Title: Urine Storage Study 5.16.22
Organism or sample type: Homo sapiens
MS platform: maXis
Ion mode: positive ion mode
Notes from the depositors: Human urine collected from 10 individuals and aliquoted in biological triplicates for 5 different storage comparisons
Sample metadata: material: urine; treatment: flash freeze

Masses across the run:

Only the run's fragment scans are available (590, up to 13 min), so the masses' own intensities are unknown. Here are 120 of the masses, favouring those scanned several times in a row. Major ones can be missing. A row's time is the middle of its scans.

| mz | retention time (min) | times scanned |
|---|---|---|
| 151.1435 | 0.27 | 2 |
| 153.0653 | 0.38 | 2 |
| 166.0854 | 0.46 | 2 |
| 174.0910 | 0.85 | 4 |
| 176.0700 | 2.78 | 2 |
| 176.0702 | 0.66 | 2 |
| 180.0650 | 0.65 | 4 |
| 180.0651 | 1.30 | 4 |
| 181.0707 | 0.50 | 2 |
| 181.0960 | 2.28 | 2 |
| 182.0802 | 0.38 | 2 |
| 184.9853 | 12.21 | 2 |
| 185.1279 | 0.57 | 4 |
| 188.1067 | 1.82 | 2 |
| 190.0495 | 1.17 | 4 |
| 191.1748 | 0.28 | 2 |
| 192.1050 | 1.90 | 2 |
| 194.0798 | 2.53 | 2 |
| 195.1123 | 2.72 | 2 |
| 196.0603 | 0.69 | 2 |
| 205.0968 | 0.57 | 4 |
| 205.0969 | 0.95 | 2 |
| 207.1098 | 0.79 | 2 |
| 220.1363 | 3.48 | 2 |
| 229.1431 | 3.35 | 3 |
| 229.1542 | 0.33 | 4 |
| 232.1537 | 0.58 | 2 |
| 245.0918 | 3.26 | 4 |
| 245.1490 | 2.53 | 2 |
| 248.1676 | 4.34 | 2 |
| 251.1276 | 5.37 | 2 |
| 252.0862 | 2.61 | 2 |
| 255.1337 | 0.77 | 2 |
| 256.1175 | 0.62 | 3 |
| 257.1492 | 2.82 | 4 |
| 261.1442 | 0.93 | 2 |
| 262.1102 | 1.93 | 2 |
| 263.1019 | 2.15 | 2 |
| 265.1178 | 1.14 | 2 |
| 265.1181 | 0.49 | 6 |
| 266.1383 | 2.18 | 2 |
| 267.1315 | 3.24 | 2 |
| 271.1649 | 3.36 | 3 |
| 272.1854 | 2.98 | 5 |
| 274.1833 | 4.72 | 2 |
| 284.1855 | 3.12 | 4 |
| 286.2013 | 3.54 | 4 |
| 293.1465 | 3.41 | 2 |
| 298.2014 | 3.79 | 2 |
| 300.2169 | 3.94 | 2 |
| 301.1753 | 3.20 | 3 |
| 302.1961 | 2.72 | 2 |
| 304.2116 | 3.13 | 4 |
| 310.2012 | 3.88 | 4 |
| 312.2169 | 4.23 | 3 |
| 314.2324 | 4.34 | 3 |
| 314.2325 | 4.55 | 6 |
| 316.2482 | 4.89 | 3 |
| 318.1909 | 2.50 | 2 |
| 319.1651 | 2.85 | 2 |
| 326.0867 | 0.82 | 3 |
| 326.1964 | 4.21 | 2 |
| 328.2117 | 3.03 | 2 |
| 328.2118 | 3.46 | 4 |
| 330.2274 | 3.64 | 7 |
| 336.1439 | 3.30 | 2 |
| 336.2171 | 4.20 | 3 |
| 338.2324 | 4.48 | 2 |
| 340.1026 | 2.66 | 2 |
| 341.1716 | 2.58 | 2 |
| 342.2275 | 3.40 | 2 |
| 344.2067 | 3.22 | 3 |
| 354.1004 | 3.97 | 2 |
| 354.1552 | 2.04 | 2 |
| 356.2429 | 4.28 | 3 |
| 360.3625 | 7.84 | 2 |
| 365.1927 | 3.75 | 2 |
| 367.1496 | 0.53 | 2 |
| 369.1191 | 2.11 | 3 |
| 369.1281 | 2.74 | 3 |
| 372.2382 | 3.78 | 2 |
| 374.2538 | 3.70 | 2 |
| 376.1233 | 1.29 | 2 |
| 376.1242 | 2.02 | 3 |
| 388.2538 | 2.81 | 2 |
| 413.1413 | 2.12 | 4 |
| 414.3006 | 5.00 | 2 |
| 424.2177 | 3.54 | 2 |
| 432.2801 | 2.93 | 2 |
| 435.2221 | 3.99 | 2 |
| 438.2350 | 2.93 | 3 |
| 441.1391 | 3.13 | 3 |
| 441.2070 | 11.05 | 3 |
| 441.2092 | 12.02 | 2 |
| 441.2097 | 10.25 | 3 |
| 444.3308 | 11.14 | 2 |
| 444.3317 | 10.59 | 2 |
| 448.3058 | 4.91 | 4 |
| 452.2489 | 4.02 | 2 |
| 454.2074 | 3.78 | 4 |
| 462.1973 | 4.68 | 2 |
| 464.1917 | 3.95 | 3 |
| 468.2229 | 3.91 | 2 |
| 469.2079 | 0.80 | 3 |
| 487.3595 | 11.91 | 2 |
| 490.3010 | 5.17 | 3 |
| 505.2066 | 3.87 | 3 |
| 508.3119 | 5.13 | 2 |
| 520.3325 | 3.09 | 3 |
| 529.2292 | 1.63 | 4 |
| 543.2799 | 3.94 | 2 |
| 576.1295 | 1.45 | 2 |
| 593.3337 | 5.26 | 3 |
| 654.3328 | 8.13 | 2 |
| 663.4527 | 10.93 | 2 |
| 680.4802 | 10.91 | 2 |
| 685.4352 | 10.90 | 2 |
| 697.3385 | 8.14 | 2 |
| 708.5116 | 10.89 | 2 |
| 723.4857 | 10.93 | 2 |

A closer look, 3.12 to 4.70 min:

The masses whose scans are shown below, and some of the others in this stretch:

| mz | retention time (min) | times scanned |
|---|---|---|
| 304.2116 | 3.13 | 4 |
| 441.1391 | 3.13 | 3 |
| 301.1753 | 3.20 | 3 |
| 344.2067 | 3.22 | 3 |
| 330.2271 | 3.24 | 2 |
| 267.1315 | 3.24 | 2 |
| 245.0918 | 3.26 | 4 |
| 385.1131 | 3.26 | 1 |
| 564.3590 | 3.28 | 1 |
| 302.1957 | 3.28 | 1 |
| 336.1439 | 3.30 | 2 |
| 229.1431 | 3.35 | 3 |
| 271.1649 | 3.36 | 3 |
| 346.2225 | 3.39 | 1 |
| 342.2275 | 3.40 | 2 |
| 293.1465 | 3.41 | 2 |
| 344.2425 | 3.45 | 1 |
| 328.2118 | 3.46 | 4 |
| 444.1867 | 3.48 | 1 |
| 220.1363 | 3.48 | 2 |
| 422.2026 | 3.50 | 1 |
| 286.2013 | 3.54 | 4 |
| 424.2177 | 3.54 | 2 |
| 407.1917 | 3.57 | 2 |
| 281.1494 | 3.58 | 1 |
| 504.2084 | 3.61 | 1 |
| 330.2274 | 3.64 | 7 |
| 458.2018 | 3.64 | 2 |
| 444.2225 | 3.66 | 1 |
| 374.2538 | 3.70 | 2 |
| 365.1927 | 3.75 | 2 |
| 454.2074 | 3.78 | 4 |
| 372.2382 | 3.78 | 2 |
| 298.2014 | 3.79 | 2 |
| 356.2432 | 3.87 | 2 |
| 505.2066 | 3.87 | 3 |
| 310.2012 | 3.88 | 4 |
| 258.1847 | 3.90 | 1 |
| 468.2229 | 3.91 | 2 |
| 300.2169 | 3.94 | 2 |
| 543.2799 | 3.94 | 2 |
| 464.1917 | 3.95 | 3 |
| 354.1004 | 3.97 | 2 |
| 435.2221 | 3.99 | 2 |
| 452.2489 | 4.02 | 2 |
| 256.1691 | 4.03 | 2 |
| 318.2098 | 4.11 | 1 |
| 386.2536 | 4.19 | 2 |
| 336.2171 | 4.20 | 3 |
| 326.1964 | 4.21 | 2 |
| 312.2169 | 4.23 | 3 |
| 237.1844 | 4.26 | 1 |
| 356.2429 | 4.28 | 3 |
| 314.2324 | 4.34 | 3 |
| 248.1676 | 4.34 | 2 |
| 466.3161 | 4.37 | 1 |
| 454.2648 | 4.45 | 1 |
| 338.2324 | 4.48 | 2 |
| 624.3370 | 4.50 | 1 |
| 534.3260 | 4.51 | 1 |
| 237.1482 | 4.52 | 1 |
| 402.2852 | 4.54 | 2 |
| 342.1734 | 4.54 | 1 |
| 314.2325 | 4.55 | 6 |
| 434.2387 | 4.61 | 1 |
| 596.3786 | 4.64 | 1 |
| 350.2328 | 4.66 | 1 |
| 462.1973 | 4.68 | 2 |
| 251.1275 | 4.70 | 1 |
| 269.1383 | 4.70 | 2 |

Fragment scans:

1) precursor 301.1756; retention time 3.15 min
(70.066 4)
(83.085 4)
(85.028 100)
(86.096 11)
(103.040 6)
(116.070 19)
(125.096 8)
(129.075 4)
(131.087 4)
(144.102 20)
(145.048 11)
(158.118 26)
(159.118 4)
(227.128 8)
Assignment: Ion formula probably C14H25N2O5+. Confidence 0.77.
Peaks:
70.066 C4H8N+
85.028 C4H5O2+
86.096 C5H12N+
116.070 C5H10NO2+
125.096 C8H13O+
144.102 C7H14NO2+
145.048 C6H9O4+
158.118 C8H16NO2+
227.128 C12H19O4+

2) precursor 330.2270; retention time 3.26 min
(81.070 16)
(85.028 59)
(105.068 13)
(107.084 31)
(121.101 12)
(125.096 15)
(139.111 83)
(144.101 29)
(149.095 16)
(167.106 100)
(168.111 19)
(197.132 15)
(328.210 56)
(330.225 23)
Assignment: Lipid: CAR 10:1;O (C17H31NO5, [M+H]+).
Peaks:
81.070 C6H9+
85.028 C4H5O2+
121.101 C9H13+
125.096 C8H13O+
139.111 C9H15O+
144.101 C7H14NO2+
149.095 C10H13O+
167.106 C10H15O2+
197.132 C15H17+
330.225 precursor

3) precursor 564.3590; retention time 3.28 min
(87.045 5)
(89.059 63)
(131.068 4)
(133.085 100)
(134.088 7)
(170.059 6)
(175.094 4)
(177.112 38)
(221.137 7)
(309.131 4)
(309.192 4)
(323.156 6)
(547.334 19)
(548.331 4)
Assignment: Level 3: C24H50O13 | [M+NH4]+ | dodecaethylene glycol or isomer | OCCOCCOCCOCCOCCOCCOCCOCCOCCOCCOCCOCCO.
Peaks:
89.059 C4H9O2+
133.085 C6H13O3+
177.112 C8H17O4+
221.137 C10H21O5+

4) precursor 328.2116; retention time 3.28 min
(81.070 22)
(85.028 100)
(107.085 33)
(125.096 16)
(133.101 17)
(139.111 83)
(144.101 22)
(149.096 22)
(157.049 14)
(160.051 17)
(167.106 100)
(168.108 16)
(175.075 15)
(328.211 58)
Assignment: Level 3: CAR 10:2;O | C17H29NO5 | [M+H]+.
Peaks:
81.070 C6H9+
85.028 C4H5O2+
107.085 C8H11+
125.096 C8H13O+
133.101 C10H13+
139.111 C9H15O+
144.101 C7H14NO2+
149.096 C10H13O+
157.049 C7H9O4+
160.051 C10H8O2+•
167.106 C10H15O2+
175.075 C11H11O2+
328.211 precursor

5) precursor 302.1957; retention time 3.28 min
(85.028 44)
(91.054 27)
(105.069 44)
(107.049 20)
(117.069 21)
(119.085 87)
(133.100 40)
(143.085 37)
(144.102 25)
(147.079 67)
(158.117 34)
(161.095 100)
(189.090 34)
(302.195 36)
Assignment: [M+H]+ of CAR 8:1;O, C15H27NO5 (rule-based lipid annotation).
Peaks:
85.028 C4H5O2+
91.054 C7H7+
105.069 C8H9+
107.049 C7H7O+
117.069 C9H9+
119.085 C9H11+
133.100 C10H13+
143.085 C11H11+
144.102 C7H14NO2+
147.079 C10H11O+
158.117 C8H16NO2+
161.095 C11H13O+
189.090 C12H13O2+
302.195 precursor

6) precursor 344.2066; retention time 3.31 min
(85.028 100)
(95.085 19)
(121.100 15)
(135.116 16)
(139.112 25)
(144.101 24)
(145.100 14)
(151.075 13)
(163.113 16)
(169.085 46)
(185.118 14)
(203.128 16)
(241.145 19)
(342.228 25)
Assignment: Lipid: CAR 10:2;O2 (C17H29NO6, [M+H]+). Only the carbons, unsaturation and extra oxygens of the chain are known.
Peaks:
85.028 C4H5O2+
95.085 C7H11+
121.100 C9H13+
135.116 C10H15+
139.112 C9H15O+
144.101 C7H14NO2+
145.100 C11H13+
151.075 C9H11O2+
169.085 C9H13O3+
185.118 C13H15N+•
203.128 C10H19O4+
241.145 C16H19NO+•

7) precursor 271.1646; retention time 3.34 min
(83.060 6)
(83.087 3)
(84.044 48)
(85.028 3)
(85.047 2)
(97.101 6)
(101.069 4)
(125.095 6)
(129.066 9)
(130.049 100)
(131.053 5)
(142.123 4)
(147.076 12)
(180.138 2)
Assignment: Likely formula C13H22N2O4 ([M+H]+, ion C13H23N2O4+). Confidence 0.94.
Peaks:
83.060 C4H7N2+
84.044 C4H6NO+
97.101 C7H13+
125.095 C8H13O+
129.066 C5H9N2O2+
130.049 C5H8NO3+
142.123 C8H16NO+
147.076 C5H11N2O3+

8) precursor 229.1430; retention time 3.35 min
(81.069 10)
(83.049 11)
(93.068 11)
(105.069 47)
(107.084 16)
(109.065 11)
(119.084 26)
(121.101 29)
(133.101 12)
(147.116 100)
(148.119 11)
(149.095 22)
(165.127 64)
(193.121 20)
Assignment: [M+H]+ of C12H20O4. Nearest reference: FA 12:2;O2; the fit is partial. The places of the oxygens and of any double bond are not determined.
Peaks:
81.069 C6H9+
83.049 C5H7O+
105.069 C8H9+
107.084 C8H11+
109.065 C7H9O+
119.084 C9H11+
121.101 C9H13+
133.101 C10H13+
147.116 C11H15+
165.127 C11H17O+
193.121 C12H17O2+

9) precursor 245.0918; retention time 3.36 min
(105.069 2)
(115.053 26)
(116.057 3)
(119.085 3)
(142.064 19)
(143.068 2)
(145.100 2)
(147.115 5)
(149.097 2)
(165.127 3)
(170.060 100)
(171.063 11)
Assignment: Likely formula C13H12N2O3 ([M+H]+, ion C13H13N2O3+). Confidence 0.99.
Peaks:
115.053 C9H7+
142.064 C10H8N+
170.060 C11H8NO+

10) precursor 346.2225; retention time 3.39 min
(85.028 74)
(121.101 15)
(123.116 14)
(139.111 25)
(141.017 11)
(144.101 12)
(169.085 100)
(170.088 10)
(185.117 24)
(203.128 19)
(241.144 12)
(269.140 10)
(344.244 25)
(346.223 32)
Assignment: CAR 10:1;O2, C17H31NO6, [M+H]+; acylcarnitine by its class-specific fragments. The places of the oxygens and of any double bond are not determined.
Peaks:
85.028 C4H5O2+
121.101 C9H13+
123.116 C9H15+
139.111 C9H15O+
141.017 C6H5O4+
144.101 C7H14NO2+
169.085 C9H13O3+
185.117 C10H17O3+
203.128 C10H19O4+
241.144 C16H19NO+•
346.223 precursor

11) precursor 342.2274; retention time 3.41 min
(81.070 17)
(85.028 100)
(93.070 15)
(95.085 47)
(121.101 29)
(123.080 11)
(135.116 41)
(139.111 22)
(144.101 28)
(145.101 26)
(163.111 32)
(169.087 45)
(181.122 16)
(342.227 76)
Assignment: Lipid: CAR 11:2;O (C18H31NO5, [M+H]+).
Peaks:
81.070 C6H9+
85.028 C4H5O2+
93.070 C7H9+
95.085 C7H11+
121.101 C9H13+
123.080 C8H11O+
135.116 C10H15+
139.111 C9H15O+
144.101 C7H14NO2+
145.101 C11H13+
163.111 C11H15O+
181.122 C11H17O2+
342.227 precursor

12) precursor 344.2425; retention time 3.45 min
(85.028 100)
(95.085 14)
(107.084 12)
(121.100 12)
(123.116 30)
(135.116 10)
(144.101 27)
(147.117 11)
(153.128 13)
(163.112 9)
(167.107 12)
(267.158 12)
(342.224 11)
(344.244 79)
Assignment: CAR 11:1;O, C18H33NO5, [M+H]+; acylcarnitine by its class-specific fragments.
Peaks:
85.028 C4H5O2+
95.085 C7H11+
107.084 C8H11+
121.100 C9H13+
123.116 C9H15+
135.116 C10H15+
144.101 C7H14NO2+
147.117 C11H15+
153.128 C10H17O+
163.112 C11H15O+
167.107 C10H15O2+
267.158 C15H23O4+
344.244 precursor

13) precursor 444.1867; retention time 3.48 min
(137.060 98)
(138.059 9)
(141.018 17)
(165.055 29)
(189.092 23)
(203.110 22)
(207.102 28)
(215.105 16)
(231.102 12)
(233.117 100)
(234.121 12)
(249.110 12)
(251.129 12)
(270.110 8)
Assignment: Likely formula C20H26O10 ([M+NH4]+, ion C20H30NO10+). Confidence 0.92. Likely class: Organooxygen compounds.
Ranked candidates for C20H26O10 [M+NH4]+:
delta-CEHC glucuronide, Cc1cc(OC2OC(C(=O)O)C(O)C(O)C2O)cc2c1OC(C)(CCC(=O)O)CC2 0.13
none of these 0.87
Peaks:
137.060 C8H9O2+
141.018 C6H5O4+
165.055 C9H9O3+
215.105 C14H15O2+
233.117 C14H17O3+
249.110 C14H17O4+
251.129 C17H17NO+•

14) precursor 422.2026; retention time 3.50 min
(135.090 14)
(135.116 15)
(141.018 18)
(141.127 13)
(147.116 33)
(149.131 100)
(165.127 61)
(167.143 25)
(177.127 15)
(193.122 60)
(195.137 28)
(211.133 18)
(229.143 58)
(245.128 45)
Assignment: Likely formula C18H28O10 ([M+NH4]+, ion C18H32NO10+). Confidence 0.91.
Peaks:
135.116 C10H15+
141.018 C6H5O4+
141.127 C9H17O+
147.116 C11H15+
149.131 C11H17+
165.127 C11H17O+
167.143 C11H19O+
177.127 C12H17O+
193.122 C12H17O2+
195.137 C12H19O2+
229.143 C12H21O4+

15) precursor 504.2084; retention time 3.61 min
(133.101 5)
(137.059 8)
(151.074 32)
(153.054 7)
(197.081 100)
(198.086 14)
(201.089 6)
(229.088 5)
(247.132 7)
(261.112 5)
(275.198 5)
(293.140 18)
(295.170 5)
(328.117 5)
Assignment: Ion formula probably C22H34NO12+. This scan alone may not settle the call.

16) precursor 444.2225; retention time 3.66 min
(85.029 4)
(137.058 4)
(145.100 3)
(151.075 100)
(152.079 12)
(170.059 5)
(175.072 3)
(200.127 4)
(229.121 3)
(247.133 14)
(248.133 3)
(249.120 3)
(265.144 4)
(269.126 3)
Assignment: Likely formula C21H30O9 ([M+NH4]+, ion C21H34NO9+). Confidence 0.93.
Ranked candidates for C21H30O9 [M+NH4]+:
gamma-CEHC Glc, Cc1c(OC2OC(CO)C(O)C(O)C2O)cc2c(c1C)OC(C)(CCC(=O)O)CC2 0.37
none of these 0.63
Peaks:
151.075 C9H11O2+
170.059 C11H8NO+
247.133 C15H19O3+

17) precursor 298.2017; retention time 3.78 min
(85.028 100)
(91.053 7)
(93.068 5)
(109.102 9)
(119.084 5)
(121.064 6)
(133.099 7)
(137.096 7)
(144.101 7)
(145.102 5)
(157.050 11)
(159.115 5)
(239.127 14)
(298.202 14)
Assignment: acylcarnitine; CAR 9:2; C16H27NO4; [M+H]+.
Peaks:
85.028 C4H5O2+
91.053 C7H7+
121.064 C8H9O+
137.096 C9H13O+
144.101 C7H14NO2+
239.127 C13H19O4+
298.202 precursor

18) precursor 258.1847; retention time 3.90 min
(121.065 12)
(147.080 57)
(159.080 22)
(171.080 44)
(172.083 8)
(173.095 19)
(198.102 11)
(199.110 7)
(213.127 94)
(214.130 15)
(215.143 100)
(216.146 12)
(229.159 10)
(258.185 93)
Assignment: Composition C17H24NO+; not identified further. Confidence 1.00. Likely class: Morphinans.
Peaks:
121.065 C8H9O+
147.080 C10H11O+
159.080 C11H11O+
171.080 C12H11O+
173.095 C12H13O+
199.110 C14H15O+
213.127 C15H17O+
215.143 C15H19O+
229.159 C16H21O+
258.185 precursor

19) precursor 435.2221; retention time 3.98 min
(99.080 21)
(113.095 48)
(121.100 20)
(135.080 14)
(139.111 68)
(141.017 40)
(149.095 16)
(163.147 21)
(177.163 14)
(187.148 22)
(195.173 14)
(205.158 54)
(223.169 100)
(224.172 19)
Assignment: Likely formula C20H34O10 ([M+H]+, ion C20H35O10+). Confidence 0.90. Likely class: Fatty Acyls.
Peaks:
99.080 C6H11O+
113.095 C7H13O+
121.100 C9H13+
135.080 C9H11O+
139.111 C9H15O+
141.017 C6H5O4+
149.095 C10H13O+
163.147 C12H19+
177.163 C13H21+
187.148 C14H19+
195.173 C13H23O+
205.158 C14H21O+
223.169 C14H23O2+

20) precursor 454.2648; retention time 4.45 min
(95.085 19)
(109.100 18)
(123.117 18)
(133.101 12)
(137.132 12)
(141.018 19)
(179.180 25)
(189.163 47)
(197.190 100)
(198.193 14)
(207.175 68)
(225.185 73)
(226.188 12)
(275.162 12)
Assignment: Likely formula C20H36O10 ([M+NH4]+, ion C20H40NO10+). Confidence 0.97.
Peaks:
95.085 C7H11+
109.100 C8H13+
123.117 C9H15+
133.101 C10H13+
137.132 C10H17+
141.018 C6H5O4+
179.180 C13H23+
189.163 C14H21+
197.190 C13H25O+
275.162 C17H23O3+

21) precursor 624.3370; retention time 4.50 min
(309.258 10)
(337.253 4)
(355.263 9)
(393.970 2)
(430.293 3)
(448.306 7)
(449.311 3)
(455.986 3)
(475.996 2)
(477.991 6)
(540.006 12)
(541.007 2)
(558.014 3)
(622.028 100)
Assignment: Ion formula probably C32H50NO11+. This scan alone may not settle the call. Some main peaks are unassigned, so the spectrum may be mixed.

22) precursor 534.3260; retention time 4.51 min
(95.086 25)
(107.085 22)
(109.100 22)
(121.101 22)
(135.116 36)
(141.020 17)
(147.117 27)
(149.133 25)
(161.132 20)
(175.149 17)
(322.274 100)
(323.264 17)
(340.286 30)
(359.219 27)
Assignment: By mass alone: 161.132 C12H17+, 149.133 C11H17+, 135.116 C10H15+, 121.101 C9H13+, 109.100 C8H13+, 107.085 C8H11+. Formula: undetermined. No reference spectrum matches.

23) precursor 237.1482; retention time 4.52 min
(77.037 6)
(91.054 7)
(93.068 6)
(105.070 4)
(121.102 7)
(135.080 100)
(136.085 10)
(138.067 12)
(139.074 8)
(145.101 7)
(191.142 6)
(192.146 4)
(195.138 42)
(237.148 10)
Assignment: Composition C14H21O3+; not identified further. Confidence 1.00.
Peaks:
77.037 C6H5+
91.054 C7H7+
105.070 C8H9+
135.080 C9H11O+
138.067 C8H10O2+•
139.074 C8H11O2+
145.101 C11H13+
191.142 C13H19O+
195.138 C12H19O2+
237.148 precursor

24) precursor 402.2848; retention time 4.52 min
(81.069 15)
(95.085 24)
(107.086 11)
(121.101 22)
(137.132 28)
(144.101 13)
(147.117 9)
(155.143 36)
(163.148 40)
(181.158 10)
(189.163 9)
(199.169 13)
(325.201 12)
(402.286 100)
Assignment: Likely formula C21H39NO6 ([M+H]+, ion C21H40NO6+). Confidence 0.87.
Peaks:
81.069 C6H9+
95.085 C7H11+
107.086 C8H11+
121.101 C9H13+
137.132 C10H17+
144.101 C7H14NO2+
147.117 C11H15+
155.143 C10H19O+
163.148 C12H19+
181.158 C12H21O+
189.163 C14H21+
199.169 C12H23O2+
325.201 C18H29O5+
402.286 precursor

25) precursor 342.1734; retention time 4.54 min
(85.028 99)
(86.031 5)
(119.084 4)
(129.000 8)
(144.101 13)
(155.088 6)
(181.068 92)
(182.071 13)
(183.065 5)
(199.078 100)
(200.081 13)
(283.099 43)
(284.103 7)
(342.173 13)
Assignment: Precursor loses C3H9N to 283.099. Candidate ion formulas, none certain: C17H28NO4S+ 0.71. If right, neutral C17H27NO4S, [M+H]+. Assuming C17H28NO4S+: assigned product ions: 283.099 C14H19O4S+, 199.078 C10H15O2S+, 183.065 C9H11O4+, 181.068 C10H13OS+, 155.088 C9H15S+, 144.101 C7H14NO2+, 129.000 C5H5O2S+, 85.028 C4H5O2+. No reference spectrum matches.

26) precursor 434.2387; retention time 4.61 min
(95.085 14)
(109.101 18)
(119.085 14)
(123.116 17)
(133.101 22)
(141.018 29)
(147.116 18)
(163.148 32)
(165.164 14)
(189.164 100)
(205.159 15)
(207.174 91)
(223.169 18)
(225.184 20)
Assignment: Ion formula probably C20H36NO9+. This spectrum alone may not be enough to confirm it. Confidence 0.56.
Peaks:
95.085 C7H11+
109.101 C8H13+
119.085 C9H11+
123.116 C9H15+
133.101 C10H13+
141.018 C6H5O4+
147.116 C11H15+
163.148 C12H19+
165.164 C12H21+
189.164 C14H21+
207.174 C14H23O+
223.169 C14H23O2+
225.184 C14H25O2+

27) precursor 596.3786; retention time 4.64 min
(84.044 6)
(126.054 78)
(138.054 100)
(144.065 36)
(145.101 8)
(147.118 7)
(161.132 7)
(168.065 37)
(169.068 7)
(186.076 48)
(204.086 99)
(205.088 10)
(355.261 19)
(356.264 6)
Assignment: Tentatively CC(=O)NC1C(OC2CC3C4CCC(C(C)CCC(=O)O)C4(C)CCC3C3(C)CCC(O)CC23)OC(CO)C(O)C1O or a related isomer (C32H53NO9, [M+H]+). Confidence 0.52.
Ranked candidates for C32H53NO9 [M+H]+:
CC(=O)NC1C(OC2CC3C4CCC(C(C)CCC(=O)O)C4(C)CCC3C3(C)CCC(O)CC23)OC(CO)C(O)C1O 0.11
CC(=O)NC1C(OC2CCC3(C)C(C2)CC(O)C2C3CCC3(C)C(C(C)CCC(=O)O)CCC23)OC(CO)C(O)C1O 0.08
CC(=O)NC1C(OC2CC3CC(O)CCC3(C)C3CCC4(C)C(C(C)CCC(=O)O)CCC4C23)OC(CO)C(O)C1O 0.05
CC(=O)NC1C(OC2CCC3(C)C(CCC4C3CC(O)C3(C)C(C(C)CCC(=O)O)CCC43)C2)OC(CO)C(O)C1O 0.05
CC(=O)NC1C(OC2CCC3(C)C(C2)C(O)CC2C4CCC(C(C)CCC(=O)O)C4(C)CCC23)OC(CO)C(O)C1O 0.04
none of these 0.67
Peaks:
84.044 C4H6NO+
126.054 C6H8NO2+
138.054 C7H8NO2+
144.065 C6H10NO3+
145.101 C11H13+
161.132 C12H17+
168.065 C8H10NO3+
186.076 C8H12NO4+
204.086 C8H14NO5+
355.261 C24H35O2+

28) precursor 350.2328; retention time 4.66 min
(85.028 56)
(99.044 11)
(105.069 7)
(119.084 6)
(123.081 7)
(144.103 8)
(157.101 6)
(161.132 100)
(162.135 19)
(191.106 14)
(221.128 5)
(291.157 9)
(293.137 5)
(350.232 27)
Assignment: Composition C20H32NO4+; not identified further. Confidence 1.00.
Peaks:
85.028 C4H5O2+
99.044 C5H7O2+
105.069 C8H9+
119.084 C9H11+
123.081 C8H11O+
157.101 C12H13+
161.132 C12H17+
191.106 C12H15O2+
291.157 C17H23O4+
350.232 precursor

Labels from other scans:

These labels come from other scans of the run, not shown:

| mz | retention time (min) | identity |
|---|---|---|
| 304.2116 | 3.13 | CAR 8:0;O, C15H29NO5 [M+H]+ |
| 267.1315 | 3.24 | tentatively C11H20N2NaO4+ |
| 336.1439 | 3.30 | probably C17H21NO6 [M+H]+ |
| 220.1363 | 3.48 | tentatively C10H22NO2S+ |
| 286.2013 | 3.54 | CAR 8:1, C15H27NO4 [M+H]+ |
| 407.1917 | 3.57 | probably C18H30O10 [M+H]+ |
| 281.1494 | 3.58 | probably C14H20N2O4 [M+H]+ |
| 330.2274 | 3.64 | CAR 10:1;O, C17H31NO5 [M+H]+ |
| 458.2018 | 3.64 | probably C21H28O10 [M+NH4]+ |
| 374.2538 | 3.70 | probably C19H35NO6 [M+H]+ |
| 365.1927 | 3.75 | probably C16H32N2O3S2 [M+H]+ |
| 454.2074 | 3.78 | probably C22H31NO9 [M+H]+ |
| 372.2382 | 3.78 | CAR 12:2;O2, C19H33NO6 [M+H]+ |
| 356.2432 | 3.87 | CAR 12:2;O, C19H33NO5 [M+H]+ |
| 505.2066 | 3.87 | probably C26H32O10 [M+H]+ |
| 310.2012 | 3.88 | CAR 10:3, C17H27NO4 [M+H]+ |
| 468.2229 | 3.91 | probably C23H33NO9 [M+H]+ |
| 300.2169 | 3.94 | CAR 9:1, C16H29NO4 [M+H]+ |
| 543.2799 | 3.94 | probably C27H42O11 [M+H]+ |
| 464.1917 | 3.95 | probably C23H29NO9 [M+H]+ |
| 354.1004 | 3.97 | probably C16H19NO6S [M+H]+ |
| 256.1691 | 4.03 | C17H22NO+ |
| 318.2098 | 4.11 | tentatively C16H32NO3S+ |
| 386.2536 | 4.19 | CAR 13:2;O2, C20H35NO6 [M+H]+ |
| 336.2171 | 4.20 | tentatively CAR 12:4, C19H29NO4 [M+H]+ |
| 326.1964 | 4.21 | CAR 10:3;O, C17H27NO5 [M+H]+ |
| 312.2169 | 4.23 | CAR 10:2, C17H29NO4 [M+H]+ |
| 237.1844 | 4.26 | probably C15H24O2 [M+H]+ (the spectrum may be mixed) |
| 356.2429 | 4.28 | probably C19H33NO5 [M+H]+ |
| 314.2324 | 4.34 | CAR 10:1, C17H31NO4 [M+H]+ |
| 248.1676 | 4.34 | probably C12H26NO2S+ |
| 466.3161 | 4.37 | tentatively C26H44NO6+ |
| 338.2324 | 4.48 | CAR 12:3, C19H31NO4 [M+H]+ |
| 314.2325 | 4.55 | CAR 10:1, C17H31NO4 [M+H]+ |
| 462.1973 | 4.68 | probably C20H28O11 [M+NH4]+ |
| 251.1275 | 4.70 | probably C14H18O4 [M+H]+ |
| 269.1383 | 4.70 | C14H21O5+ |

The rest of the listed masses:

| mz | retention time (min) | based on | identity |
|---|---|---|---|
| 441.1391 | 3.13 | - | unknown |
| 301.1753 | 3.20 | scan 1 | tentatively C14H25N2O5+ |
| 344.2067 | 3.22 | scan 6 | CAR 10:2;O2, C17H29NO6 [M+H]+ |
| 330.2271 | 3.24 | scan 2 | CAR 10:1;O, C17H31NO5 [M+H]+ |
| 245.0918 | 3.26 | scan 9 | probably C13H12N2O3 [M+H]+ |
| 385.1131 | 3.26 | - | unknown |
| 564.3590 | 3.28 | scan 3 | tentatively dodecaethylene glycol or an isomer, C24H50O13 [M+NH4]+, usually a lab contaminant |
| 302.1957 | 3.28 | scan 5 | CAR 8:1;O, C15H27NO5 [M+H]+ |
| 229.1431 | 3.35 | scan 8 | tentatively FA 12:2;O2 or an isomer, C12H20O4 [M+H]+ |
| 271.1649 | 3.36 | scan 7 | probably C13H22N2O4 [M+H]+ |
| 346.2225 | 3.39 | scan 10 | CAR 10:1;O2, C17H31NO6 [M+H]+ |
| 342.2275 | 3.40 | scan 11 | CAR 11:2;O, C18H31NO5 [M+H]+ |
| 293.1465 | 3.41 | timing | probably [M+Na]+ of the molecule that gives 271.1649 (C13H22N2O4) |
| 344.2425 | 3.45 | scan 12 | CAR 11:1;O, C18H33NO5 [M+H]+ |
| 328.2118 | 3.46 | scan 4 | CAR 10:2;O, C17H29NO5 [M+H]+ |
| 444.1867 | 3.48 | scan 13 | probably C20H26O10 [M+NH4]+ |
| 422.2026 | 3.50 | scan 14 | probably C18H28O10 [M+NH4]+ |
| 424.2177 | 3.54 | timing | probably [M+NH4]+ of the molecule that gives 407.1917 (C18H30O10) |
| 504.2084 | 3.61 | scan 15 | tentatively C22H34NO12+ |
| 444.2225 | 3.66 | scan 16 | probably C21H30O9 [M+NH4]+ |
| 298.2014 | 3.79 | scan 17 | CAR 9:2, C16H27NO4 [M+H]+ |
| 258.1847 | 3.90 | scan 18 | C17H24NO+ |
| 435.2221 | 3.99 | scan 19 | probably C20H34O10 [M+H]+ |
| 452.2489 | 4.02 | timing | probably [M+NH4]+ of the molecule that gives 435.2221 (C20H34O10) |
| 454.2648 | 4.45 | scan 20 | probably C20H36O10 [M+NH4]+ |
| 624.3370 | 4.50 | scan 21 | tentatively C32H50NO11+ (the spectrum may be mixed) |
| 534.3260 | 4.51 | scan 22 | unknown |
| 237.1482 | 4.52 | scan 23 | C14H21O3+ |
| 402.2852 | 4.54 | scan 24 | probably C21H39NO6 [M+H]+ |
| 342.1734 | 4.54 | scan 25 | unknown |
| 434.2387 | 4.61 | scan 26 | tentatively C20H36NO9+ |
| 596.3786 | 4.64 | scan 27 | tentatively CC(=O)NC1C(OC2CC3C4CCC(C(C)CCC(=O)O)C4(C)CCC3C3(C)CCC(O)CC23)OC(CO)C(O)C1O or an isomer, C32H53NO9 [M+H]+ |
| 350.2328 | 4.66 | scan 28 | C20H32NO4+ |

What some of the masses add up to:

- At 3.36 min, 2 masses probably come from one molecule, C13H22N2O4: 271.1649 [M+H]+ and 293.1465 [M+Na]+.
- At 3.57 min, 2 masses probably come from one molecule, C18H30O10: 407.1917 [M+H]+ and 424.2177 [M+NH4]+.
- At 3.99 min, 2 masses probably come from one molecule, C20H34O10: 435.2221 [M+H]+ and 452.2489 [M+NH4]+.